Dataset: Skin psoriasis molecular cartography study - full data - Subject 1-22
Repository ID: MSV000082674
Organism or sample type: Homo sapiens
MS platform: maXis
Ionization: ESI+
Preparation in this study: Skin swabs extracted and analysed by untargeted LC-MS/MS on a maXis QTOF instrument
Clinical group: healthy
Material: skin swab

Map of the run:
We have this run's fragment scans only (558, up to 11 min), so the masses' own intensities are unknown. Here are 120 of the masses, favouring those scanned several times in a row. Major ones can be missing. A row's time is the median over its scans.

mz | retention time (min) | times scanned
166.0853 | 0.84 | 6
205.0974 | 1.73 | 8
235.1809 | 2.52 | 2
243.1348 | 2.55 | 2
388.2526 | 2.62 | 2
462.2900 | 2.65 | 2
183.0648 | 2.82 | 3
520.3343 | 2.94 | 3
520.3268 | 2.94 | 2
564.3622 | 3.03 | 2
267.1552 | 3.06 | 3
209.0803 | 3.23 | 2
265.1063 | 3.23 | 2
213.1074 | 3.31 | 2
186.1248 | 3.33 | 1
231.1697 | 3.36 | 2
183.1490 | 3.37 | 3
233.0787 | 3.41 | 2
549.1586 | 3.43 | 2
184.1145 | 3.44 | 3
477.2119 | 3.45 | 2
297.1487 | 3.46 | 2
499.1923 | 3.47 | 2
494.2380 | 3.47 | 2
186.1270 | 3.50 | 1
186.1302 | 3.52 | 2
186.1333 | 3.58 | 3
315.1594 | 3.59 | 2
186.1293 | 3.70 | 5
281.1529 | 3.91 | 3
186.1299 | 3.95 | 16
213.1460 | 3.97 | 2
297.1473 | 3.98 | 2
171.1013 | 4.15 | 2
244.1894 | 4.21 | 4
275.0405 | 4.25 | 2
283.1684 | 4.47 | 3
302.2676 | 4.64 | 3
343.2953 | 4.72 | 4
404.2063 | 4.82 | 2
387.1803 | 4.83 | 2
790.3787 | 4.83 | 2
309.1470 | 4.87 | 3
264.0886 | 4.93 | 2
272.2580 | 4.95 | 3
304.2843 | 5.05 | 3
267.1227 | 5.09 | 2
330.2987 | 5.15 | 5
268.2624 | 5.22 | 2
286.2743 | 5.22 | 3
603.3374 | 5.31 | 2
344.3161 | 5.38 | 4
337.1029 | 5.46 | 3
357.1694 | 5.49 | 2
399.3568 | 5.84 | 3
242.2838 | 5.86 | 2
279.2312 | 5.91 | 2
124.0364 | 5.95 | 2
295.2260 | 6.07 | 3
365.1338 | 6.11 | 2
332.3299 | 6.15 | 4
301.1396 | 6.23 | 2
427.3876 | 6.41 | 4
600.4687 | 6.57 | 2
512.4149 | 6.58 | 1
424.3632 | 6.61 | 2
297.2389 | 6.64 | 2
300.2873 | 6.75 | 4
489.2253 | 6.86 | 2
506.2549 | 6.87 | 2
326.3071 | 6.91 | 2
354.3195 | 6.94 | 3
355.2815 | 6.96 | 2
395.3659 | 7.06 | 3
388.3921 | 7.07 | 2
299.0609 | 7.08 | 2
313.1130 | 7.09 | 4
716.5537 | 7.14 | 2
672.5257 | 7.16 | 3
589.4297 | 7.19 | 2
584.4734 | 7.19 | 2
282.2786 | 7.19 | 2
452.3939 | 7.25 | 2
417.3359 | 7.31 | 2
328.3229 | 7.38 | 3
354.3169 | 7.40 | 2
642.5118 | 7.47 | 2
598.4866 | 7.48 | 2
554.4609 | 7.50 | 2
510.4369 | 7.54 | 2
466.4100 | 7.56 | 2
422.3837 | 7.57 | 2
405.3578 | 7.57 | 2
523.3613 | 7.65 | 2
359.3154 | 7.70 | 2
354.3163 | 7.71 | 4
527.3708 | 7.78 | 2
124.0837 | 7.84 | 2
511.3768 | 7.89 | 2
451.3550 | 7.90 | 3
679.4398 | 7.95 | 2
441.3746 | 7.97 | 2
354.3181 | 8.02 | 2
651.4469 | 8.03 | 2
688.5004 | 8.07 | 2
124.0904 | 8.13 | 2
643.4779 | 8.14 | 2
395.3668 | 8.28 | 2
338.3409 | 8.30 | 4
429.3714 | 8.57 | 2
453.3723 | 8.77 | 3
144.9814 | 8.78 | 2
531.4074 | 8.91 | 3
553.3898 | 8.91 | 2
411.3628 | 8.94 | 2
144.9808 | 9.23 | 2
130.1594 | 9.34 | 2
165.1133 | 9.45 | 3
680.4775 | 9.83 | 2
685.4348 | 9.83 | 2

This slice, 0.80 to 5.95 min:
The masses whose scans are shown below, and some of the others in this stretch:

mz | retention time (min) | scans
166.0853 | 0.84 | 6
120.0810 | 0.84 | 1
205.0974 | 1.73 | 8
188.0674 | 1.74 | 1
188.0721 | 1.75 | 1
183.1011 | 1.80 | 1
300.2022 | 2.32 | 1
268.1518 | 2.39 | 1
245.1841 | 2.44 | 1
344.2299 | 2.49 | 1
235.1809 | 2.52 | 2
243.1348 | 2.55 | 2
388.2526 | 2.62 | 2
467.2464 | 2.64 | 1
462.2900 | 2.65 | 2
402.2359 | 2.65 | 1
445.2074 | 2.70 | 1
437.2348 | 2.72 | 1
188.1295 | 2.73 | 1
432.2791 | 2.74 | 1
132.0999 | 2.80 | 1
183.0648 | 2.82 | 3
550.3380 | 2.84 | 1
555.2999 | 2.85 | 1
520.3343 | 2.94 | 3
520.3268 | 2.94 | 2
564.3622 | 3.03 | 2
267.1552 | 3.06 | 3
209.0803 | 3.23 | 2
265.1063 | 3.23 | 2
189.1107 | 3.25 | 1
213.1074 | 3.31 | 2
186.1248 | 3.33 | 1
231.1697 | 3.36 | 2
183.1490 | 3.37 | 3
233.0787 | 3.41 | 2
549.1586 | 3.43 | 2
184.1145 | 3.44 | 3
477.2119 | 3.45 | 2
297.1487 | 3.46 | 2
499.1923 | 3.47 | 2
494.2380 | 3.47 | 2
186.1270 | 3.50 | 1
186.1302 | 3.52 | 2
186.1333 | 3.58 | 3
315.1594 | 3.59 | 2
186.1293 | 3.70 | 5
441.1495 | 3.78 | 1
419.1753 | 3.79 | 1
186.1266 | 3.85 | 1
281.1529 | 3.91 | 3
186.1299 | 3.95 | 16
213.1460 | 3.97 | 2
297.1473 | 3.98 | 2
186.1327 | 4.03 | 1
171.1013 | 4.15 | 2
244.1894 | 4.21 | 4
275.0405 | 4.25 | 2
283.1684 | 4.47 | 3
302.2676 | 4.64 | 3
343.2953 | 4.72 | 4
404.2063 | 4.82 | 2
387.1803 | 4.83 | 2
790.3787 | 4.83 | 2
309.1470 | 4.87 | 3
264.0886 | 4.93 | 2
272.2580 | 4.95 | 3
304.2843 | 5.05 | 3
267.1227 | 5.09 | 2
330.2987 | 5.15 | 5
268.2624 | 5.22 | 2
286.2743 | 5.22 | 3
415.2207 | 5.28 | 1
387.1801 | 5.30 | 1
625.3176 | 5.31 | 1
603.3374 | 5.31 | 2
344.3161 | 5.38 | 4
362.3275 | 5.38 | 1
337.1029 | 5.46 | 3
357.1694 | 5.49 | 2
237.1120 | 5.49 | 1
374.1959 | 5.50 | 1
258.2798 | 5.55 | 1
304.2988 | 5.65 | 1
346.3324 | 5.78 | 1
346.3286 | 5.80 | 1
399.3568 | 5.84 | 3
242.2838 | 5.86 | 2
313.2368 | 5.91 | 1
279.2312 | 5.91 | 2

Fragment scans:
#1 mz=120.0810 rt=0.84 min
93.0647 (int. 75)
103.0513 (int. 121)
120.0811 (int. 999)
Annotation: Best ion formula, uncertain: C8H10N+. This scan alone may not settle the call.

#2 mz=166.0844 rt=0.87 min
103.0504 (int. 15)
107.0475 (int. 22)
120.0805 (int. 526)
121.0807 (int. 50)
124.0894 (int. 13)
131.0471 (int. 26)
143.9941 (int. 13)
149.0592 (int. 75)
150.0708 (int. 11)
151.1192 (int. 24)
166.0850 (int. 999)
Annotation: Best ion formula, uncertain: C7H13NNaO2+. This scan alone may not settle the call.

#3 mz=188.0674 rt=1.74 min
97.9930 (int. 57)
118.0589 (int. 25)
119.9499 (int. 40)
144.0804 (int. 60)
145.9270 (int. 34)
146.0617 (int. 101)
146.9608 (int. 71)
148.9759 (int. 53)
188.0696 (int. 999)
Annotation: Best ion formula, uncertain: C9H11NNaO2+. This scan alone may not settle the call.

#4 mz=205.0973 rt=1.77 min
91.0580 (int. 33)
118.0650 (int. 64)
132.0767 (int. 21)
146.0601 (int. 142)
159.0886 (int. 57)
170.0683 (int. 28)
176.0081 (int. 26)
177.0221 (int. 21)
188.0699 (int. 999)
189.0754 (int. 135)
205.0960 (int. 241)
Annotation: Ion C11H13N2O2+, likely [M+H]+ of C11H12N2O2; structure open. This scan alone may not settle the call. (p = 0.92).
Chance of each structure for C11H12N2O2 [M+H]+:
  Tryptophan, NC(Cc1c[nH]c2ccccc12)C(=O)O 0.37
  2-(1H-indol-3-ylmethylamino)acetic acid, O=C(O)CNCc1c[nH]c2ccccc12 0.18
  not listed 0.45
Peak assignments:
  205.0960 C11H13N2O2+ precursor
  188.0699 C11H10NO2+
  146.0601 C9H8NO+
  118.0650 C8H8N+

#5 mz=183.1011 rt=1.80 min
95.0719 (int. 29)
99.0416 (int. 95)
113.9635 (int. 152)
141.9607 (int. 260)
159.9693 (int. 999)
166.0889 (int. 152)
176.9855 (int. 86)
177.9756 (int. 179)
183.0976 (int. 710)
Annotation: Reads as inorganic or metal-containing ion. (p = 0.80)

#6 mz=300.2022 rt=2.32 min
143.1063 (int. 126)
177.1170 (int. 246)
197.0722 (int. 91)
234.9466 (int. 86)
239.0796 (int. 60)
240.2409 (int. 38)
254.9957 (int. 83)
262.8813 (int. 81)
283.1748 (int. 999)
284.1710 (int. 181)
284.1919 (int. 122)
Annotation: Best ion formula, uncertain: C12H30NO7+. Another ion of the same compound would help confirm this. (p = 0.73).
Peak assignments:
  284.1710 C11H26NO7+
  283.1748 C12H27O7+
  143.1063 C8H15O2+

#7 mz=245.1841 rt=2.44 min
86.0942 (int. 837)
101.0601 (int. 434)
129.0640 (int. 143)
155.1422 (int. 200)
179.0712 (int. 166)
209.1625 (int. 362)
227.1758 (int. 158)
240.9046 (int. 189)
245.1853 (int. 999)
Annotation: Ion formula C12H25N2O3+; adduct and structure open. This scan alone may not settle the call.

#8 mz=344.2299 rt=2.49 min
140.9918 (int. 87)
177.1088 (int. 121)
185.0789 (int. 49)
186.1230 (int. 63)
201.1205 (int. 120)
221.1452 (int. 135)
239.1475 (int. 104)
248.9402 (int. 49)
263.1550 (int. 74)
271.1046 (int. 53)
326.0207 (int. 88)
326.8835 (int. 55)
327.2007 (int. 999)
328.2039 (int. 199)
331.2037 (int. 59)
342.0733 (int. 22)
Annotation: Likely heptaethylene glycol, OCCOCCOCCOCCOCCOCCOCCO (C14H30O8, [M+NH4]+). This scan alone may not settle the call. (p = 0.76).
Chance of each structure for C14H30O8 [M+NH4]+:
  heptaethylene glycol, OCCOCCOCCOCCOCCOCCOCCO 0.76
  not listed 0.24
Peak assignments:
  327.2007 C14H31O8+
  239.1475 C10H23O6+

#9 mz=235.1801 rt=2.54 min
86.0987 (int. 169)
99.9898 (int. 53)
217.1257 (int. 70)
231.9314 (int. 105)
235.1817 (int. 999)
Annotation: Best ion formula, uncertain: C14H23N2O+.

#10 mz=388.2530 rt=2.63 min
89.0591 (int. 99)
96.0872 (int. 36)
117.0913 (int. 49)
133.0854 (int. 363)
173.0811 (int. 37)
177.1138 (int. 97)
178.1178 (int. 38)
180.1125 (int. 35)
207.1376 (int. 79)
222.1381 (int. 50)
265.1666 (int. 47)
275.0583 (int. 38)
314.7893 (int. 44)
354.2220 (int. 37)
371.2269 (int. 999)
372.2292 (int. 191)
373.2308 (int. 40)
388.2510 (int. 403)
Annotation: Likely Octaethylene glycol, OCCOCCOCCOCCOCCOCCOCCOCCO (C16H34O9, [M+NH4]+). (p = 0.87). Class: Organooxygen compounds.
Chance of each structure for C16H34O9 [M+NH4]+:
  Octaethylene glycol, OCCOCCOCCOCCOCCOCCOCCOCCO 0.87
  not listed 0.13
Peak assignments:
  388.2510 C16H38NO9+ precursor
  371.2269 C16H35O9+
  207.1376 C13H19O2+
  133.0854 C6H13O3+
  117.0913 C6H13O2+
  89.0591 C4H9O2+

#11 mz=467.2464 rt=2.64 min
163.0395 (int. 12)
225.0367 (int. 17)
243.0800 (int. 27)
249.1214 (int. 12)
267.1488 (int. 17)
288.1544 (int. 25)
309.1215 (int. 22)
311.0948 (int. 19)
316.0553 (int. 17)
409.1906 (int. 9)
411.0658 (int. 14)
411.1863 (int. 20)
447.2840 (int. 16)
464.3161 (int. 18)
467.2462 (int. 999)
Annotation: Ion formula C19H40NaO11+; adduct and structure open. Another ion of the same compound would help confirm this.

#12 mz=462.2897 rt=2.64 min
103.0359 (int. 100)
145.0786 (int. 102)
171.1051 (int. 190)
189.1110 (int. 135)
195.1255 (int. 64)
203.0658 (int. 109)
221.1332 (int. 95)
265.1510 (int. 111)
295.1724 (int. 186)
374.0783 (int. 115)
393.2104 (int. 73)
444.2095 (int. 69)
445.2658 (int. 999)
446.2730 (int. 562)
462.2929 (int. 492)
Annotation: Ion C19H44NO11+, likely [M+NH4]+ of C19H40O11; structure open. This scan alone may not settle the call. (p = 0.91).
Peak assignments:
  462.2929 C19H44NO11+ precursor
  445.2658 C19H41O11+
  221.1332 C17H17+
  189.1110 C9H17O4+
  171.1051 C12H13N+•

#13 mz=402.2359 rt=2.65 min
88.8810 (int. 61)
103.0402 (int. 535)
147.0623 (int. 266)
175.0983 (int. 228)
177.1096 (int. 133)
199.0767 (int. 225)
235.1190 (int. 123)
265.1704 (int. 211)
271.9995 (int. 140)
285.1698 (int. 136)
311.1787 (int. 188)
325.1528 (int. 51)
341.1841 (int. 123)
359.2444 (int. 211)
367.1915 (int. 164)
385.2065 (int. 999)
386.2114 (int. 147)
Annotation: Best ion formula, uncertain: C20H33N3NaO4+. (p = 0.76).
Peak assignments:
  385.2065 C20H30N2NaO4+
  341.1841 C18H26N2NaO3+
  265.1704 C18H21N2+
  199.0767 C13H11O2+
  175.0983 C11H13NO+•

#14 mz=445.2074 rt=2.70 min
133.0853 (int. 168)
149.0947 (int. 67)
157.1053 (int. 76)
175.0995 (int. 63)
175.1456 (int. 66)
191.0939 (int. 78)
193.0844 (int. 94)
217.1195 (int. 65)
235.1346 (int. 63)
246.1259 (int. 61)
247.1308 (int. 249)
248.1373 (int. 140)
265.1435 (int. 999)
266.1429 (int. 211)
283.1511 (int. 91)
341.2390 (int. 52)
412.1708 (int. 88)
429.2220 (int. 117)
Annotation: Ion C21H33O10+, likely [M+H]+ of C21H32O10; structure open. (p = 0.82).
Chance of each structure for C21H32O10 [M+H]+:
  dihydrophaseic acid 4-O-glucoside, CC(C=CC1(O)C2(C)COC1(C)CC(OC1OC(CO)C(O)C(O)C1O)C2)=CC(=O)O 0.17
  CC1C(=O)CC23CC(=O)OC2(CC(O)C3C)C1(C)COC1OC(CO)C(O)C(O)C1O 0.05
  not listed 0.78
Peak assignments:
  265.1435 C15H21O4+
  247.1308 C15H19O3+
  193.0844 C11H13O3+
  149.0947 C10H13O+
  133.0853 C6H13O3+

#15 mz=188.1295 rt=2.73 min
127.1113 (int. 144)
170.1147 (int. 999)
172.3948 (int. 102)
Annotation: Ion formula C9H18NO3+; adduct and structure open. This scan alone may not settle the call. Some main peaks are unassigned, so the spectrum may be mixed.

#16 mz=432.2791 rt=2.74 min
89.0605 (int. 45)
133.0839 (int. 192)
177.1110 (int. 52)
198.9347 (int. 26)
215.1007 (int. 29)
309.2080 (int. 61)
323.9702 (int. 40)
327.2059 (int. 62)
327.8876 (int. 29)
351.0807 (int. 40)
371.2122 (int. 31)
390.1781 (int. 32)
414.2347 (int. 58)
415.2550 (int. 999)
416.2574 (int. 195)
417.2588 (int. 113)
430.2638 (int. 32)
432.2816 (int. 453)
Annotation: Best ion formula, uncertain: C18H42NO10+. Another ion of the same compound would help confirm this. (p = 0.85).
Peak assignments:
  432.2816 C18H42NO10+ precursor
  415.2550 C18H39O10+
  177.1110 C8H17O4+
  89.0605 C4H9O2+

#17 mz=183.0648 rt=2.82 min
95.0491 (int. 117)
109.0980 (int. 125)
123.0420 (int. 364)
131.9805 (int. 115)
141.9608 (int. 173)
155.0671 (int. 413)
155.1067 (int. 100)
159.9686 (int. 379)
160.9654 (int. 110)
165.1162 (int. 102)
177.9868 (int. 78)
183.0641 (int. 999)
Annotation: Ion formula C9H11O4+; adduct and structure open. This scan alone may not settle the call.

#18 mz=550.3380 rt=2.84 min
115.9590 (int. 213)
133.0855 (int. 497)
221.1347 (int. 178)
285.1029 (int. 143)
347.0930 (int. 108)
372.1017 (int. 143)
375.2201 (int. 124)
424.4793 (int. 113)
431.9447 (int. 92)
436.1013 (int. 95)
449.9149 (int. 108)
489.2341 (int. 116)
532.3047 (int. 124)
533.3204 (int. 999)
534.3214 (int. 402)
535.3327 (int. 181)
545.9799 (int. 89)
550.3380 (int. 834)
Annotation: Ion C23H52NO13+, likely [M+NH4]+ of C23H48O13; structure open. This scan alone may not settle the call. (p = 0.75).
Peak assignments:
  550.3380 C23H52NO13+ precursor
  533.3204 C23H49O13+
  133.0855 C6H13O3+

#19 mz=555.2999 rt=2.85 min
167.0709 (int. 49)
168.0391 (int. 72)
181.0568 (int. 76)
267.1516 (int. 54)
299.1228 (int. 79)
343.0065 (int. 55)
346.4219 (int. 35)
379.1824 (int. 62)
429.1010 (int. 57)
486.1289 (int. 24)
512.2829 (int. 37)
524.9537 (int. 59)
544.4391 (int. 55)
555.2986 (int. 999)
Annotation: Best ion formula, uncertain: C23H48NaO13+. Another ion of the same compound would help confirm this.

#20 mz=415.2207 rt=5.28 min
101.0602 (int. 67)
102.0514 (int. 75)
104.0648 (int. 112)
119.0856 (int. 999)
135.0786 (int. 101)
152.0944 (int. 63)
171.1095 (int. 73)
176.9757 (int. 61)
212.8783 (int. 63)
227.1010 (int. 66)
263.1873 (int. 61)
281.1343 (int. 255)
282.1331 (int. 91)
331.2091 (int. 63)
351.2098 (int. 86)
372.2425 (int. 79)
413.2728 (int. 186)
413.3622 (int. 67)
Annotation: Fragments with one fitting formula: 119.0856 C9H11+, 101.0602 C5H9O2+. No confident formula. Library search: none.

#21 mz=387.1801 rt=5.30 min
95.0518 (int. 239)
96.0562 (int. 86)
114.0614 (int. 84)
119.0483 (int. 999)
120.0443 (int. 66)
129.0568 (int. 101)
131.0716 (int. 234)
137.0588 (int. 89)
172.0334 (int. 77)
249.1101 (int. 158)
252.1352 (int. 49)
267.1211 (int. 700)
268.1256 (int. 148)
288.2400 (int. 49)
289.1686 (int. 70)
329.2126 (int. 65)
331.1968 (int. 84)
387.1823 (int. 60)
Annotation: Best ion formula, uncertain: C22H27O6+. This scan alone may not settle the call. (p = 0.71).
Chance of each structure for C22H26O6 [M+H]+:
  Cc1ccc(C2OCC(C(O)C(O)C3COC(c4ccc(C)cc4)O3)O2)cc1 0.07
  O=C(Cc1ccccc1)c1ccc2c(c1)OCCOCCOCCOCCO2 0.03
  not listed 0.90
Peak assignments:
  387.1823 C22H27O6+ precursor
  267.1211 C14H19O5+
  249.1101 C14H17O4+
  137.0588 C8H9O2+
  119.0483 C8H7O+

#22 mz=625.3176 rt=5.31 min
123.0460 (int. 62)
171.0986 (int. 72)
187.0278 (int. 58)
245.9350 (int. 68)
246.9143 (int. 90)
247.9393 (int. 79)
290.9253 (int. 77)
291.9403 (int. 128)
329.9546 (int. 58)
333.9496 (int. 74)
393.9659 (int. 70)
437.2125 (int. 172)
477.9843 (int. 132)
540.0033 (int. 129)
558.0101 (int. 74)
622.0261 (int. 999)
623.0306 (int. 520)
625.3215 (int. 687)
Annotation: Best ion formula, uncertain: C30H50NaO12+. This scan alone may not settle the call. Some main peaks are unassigned, so the spectrum may be mixed.

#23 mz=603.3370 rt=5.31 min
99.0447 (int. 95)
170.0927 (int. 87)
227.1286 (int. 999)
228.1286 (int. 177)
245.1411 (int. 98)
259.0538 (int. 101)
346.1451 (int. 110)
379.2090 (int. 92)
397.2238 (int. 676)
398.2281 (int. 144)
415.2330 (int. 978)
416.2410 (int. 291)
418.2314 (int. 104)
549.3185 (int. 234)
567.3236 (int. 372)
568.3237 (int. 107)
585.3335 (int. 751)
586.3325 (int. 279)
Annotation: Best ion formula, uncertain: C30H51O12+.
Peak assignments:
  586.3325 C30H50O11+•
  568.3237 C30H48O10+•
  416.2410 C21H36O8+•
  415.2330 C21H35O8+
  397.2238 C21H33O7+
  379.2090 C21H31O6+
  227.1286 C12H19O4+
  99.0447 C5H7O2+

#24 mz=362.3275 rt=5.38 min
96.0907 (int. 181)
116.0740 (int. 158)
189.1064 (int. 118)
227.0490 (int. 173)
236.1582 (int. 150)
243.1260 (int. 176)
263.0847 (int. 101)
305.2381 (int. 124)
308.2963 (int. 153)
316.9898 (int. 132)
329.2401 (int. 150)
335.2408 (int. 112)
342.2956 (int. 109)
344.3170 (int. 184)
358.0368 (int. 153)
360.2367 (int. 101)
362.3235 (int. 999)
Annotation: Best ion formula, uncertain: C20H44NO4+. This scan alone may not settle the call. Some main peaks are unassigned, so the spectrum may be mixed.

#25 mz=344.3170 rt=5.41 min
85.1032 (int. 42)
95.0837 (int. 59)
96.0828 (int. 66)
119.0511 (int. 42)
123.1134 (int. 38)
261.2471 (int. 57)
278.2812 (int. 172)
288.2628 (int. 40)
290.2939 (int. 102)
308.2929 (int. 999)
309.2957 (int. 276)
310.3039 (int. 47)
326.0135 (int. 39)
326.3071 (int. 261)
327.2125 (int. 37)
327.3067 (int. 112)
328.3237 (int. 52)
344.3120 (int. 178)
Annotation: Ion formula C20H42NO3+; adduct and structure open. This scan alone may not settle the call. (p = 0.97).
Peak assignments:
  344.3120 C20H42NO3+ precursor
  326.3071 C20H40NO2+
  308.2929 C20H38NO+

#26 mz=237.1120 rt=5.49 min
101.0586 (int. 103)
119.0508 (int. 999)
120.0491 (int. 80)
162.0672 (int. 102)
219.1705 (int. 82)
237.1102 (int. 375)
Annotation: Best ion formula, uncertain: C13H17O4+. Some main peaks are unassigned, so the spectrum may be mixed.

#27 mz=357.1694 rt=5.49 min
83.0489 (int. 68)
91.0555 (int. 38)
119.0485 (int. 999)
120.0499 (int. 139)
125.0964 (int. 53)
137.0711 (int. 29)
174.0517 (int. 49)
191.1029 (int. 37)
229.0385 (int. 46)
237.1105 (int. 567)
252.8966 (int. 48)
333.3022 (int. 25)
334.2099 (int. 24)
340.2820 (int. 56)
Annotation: Ion C21H25O5+, likely [M+H]+ of C21H24O5; structure open. (p = 0.79).
Peak assignments:
  237.1105 C13H17O4+
  125.0964 C8H13O+
  119.0485 C8H7O+
  83.0489 C5H7O+

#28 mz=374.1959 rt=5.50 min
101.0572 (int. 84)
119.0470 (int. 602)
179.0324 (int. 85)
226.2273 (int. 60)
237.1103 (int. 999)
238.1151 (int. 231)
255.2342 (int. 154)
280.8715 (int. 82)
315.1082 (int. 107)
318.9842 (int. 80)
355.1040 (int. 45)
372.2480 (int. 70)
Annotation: Comes out with scan 27, and the two masses fit one molecule, C21H24O5, as [M+H]+ there and [M+NH4]+ here. The ion is then C21H28NO5+.

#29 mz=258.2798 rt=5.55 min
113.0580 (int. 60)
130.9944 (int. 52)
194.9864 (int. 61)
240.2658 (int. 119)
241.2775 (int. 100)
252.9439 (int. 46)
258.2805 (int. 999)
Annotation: Best ion formula, uncertain: C16H36NO+.

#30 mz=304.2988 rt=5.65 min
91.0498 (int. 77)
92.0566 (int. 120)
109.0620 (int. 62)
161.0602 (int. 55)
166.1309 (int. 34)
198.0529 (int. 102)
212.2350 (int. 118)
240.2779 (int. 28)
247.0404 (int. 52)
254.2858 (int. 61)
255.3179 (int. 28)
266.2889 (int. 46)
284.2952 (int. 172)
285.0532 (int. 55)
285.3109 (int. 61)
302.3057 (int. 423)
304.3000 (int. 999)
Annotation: Best ion formula, uncertain: C21H38N+.

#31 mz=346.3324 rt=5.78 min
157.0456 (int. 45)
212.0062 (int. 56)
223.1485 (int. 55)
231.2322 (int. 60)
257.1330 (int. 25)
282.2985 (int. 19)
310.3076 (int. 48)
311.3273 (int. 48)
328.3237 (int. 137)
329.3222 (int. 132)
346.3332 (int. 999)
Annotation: Best ion formula, uncertain: C20H44NO3+.

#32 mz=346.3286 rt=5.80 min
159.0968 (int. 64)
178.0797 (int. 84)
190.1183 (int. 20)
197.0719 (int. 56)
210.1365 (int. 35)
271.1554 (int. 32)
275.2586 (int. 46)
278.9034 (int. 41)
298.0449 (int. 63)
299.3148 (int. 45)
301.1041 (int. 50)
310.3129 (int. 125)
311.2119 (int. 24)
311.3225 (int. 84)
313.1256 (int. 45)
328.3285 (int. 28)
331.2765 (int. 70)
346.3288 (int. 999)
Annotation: Best ion formula, uncertain: C20H44NO3+. This scan alone may not settle the call.

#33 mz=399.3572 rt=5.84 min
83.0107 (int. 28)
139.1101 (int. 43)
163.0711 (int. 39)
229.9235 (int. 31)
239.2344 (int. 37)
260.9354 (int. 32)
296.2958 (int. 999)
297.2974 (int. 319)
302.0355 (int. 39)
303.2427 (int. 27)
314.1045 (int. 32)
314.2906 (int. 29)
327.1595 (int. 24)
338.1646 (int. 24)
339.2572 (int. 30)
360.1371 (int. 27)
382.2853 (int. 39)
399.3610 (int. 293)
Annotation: Ion C23H47N2O3+, likely [M+H]+ of C23H46N2O3; structure open. (p = 0.76).
Chance of each structure for C23H46N2O3 [M+H]+:
  pendecamaine, CCCCCCCCCCCCCCCC(=O)NCCC[N+](C)(C)CC(=O)[O-] 0.41
  not listed 0.59
Peak assignments:
  399.3610 C23H47N2O3+ precursor
  296.2958 C19H38NO+

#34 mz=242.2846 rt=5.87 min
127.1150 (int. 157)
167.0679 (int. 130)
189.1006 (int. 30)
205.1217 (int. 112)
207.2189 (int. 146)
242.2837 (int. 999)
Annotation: Ion formula C16H36N+; adduct and structure open.

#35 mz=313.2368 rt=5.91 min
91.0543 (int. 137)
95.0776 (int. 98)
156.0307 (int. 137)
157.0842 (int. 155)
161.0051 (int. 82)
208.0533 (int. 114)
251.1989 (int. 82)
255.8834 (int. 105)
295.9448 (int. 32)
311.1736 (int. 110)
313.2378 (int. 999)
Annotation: Best ion formula, uncertain: C18H33O4+.

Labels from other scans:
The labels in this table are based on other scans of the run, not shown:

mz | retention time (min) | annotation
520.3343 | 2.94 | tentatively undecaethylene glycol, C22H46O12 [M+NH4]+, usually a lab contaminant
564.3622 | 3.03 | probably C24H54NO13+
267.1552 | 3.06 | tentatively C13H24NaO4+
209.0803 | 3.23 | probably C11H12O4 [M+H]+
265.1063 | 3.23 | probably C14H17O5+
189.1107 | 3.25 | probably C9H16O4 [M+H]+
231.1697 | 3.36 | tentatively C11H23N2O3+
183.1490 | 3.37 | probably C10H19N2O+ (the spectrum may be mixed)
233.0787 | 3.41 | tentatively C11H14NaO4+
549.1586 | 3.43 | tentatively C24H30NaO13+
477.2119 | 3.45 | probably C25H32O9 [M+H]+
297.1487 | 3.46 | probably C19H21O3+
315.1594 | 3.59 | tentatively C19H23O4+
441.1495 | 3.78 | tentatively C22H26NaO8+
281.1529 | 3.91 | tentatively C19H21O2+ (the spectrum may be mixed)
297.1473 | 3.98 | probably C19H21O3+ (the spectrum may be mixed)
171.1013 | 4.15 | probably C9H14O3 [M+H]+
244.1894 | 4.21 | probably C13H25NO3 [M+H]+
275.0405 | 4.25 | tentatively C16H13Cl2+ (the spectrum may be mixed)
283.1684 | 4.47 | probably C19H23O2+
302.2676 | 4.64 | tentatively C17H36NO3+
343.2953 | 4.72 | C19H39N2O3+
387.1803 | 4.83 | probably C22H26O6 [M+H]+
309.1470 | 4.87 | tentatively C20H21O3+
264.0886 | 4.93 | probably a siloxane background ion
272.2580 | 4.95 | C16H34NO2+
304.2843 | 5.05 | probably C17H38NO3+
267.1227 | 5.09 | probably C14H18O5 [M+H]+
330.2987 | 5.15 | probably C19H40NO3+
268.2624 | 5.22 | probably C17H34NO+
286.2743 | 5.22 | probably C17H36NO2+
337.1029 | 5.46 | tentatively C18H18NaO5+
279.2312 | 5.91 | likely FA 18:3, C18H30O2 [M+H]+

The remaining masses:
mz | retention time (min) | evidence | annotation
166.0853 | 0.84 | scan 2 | tentatively C7H13NNaO2+
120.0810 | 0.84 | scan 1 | tentatively C8H10N+
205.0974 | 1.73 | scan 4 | probably C11H12N2O2 [M+H]+
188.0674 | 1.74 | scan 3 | tentatively C9H11NNaO2+
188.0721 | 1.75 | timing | probably [M+H-NH3]+ of the molecule that gives 205.0974 (C11H12N2O2)
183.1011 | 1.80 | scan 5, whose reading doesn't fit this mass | unlabelled
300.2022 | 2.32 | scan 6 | tentatively C12H30NO7+
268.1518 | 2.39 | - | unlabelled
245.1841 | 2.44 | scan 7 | probably C12H25N2O3+
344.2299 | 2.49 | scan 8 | likely heptaethylene glycol, C14H30O8 [M+NH4]+, usually a lab contaminant
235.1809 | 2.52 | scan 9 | tentatively C14H23N2O+
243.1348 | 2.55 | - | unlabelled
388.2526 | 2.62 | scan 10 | likely Octaethylene glycol, C16H34O9 [M+NH4]+, usually a lab contaminant
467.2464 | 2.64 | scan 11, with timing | probably [M+Na]+ of the molecule that gives 462.2900 (C19H40O11)
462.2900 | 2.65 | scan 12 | probably C19H40O11 [M+NH4]+
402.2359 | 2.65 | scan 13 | tentatively C20H33N3NaO4+
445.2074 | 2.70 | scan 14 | probably C21H32O10 [M+H]+
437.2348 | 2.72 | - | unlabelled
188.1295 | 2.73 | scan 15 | probably C9H18NO3+ (the spectrum may be mixed)
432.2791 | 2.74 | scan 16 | tentatively C18H42NO10+
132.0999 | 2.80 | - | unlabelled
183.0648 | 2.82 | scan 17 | probably C9H11O4+
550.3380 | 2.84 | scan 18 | probably C23H48O13 [M+NH4]+
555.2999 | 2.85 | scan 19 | tentatively C23H48NaO13+
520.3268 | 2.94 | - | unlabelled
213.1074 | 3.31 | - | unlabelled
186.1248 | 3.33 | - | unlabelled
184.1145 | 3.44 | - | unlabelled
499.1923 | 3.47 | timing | probably [M+Na]+ of the molecule that gives 477.2119 (C25H32O9)
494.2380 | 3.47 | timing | probably [M+NH4]+ of the molecule that gives 477.2119 (C25H32O9)
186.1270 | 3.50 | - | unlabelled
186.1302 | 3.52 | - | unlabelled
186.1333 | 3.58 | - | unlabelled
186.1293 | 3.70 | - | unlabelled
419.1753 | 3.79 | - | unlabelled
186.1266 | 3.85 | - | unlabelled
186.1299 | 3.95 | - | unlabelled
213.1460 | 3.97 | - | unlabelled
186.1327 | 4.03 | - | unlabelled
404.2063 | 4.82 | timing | probably [M+NH4]+ of the molecule that gives 387.1803 (C22H26O6)
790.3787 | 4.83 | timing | probably [2M+NH4]+ of the molecule that gives 387.1803 (C22H26O6)
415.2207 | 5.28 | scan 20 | unlabelled
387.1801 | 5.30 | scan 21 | tentatively C22H27O6+
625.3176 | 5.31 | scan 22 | tentatively C30H50NaO12+ (the spectrum may be mixed)
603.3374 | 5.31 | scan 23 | tentatively C30H51O12+
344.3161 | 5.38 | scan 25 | probably C20H42NO3+
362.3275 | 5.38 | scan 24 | tentatively C20H44NO4+ (the spectrum may be mixed)
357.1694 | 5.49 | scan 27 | probably C21H24O5 [M+H]+
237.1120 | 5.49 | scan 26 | tentatively C13H17O4+ (the spectrum may be mixed)
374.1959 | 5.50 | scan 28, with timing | probably [M+NH4]+ of the molecule that gives 357.1694 (C21H24O5)
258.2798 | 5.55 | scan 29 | tentatively C16H36NO+
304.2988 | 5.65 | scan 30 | tentatively C21H38N+
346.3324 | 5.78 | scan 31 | tentatively C20H44NO3+
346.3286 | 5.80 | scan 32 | tentatively C20H44NO3+
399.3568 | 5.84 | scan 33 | probably C23H46N2O3 [M+H]+
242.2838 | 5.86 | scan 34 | probably C16H36N+
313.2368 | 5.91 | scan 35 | tentatively C18H33O4+

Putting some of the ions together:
- At 1.73 min, 2 masses probably come from one molecule, C11H12N2O2: 205.0974 [M+H]+ and 188.0721 [M+H-NH3]+.
- At 2.65 min, 2 masses probably come from one molecule, C19H40O11: 462.2900 [M+NH4]+ and 467.2464 [M+Na]+.
- At 3.45 min, 3 masses probably come from one molecule, C25H32O9: 477.2119 [M+H]+, 499.1923 [M+Na]+ and 494.2380 [M+NH4]+.
- At 4.83 min, 3 masses probably come from one molecule, C22H26O6: 387.1803 [M+H]+, 404.2063 [M+NH4]+ and 790.3787 [2M+NH4]+.
- At 5.49 min, 2 masses probably come from one molecule, C21H24O5: 357.1694 [M+H]+ and 374.1959 [M+NH4]+.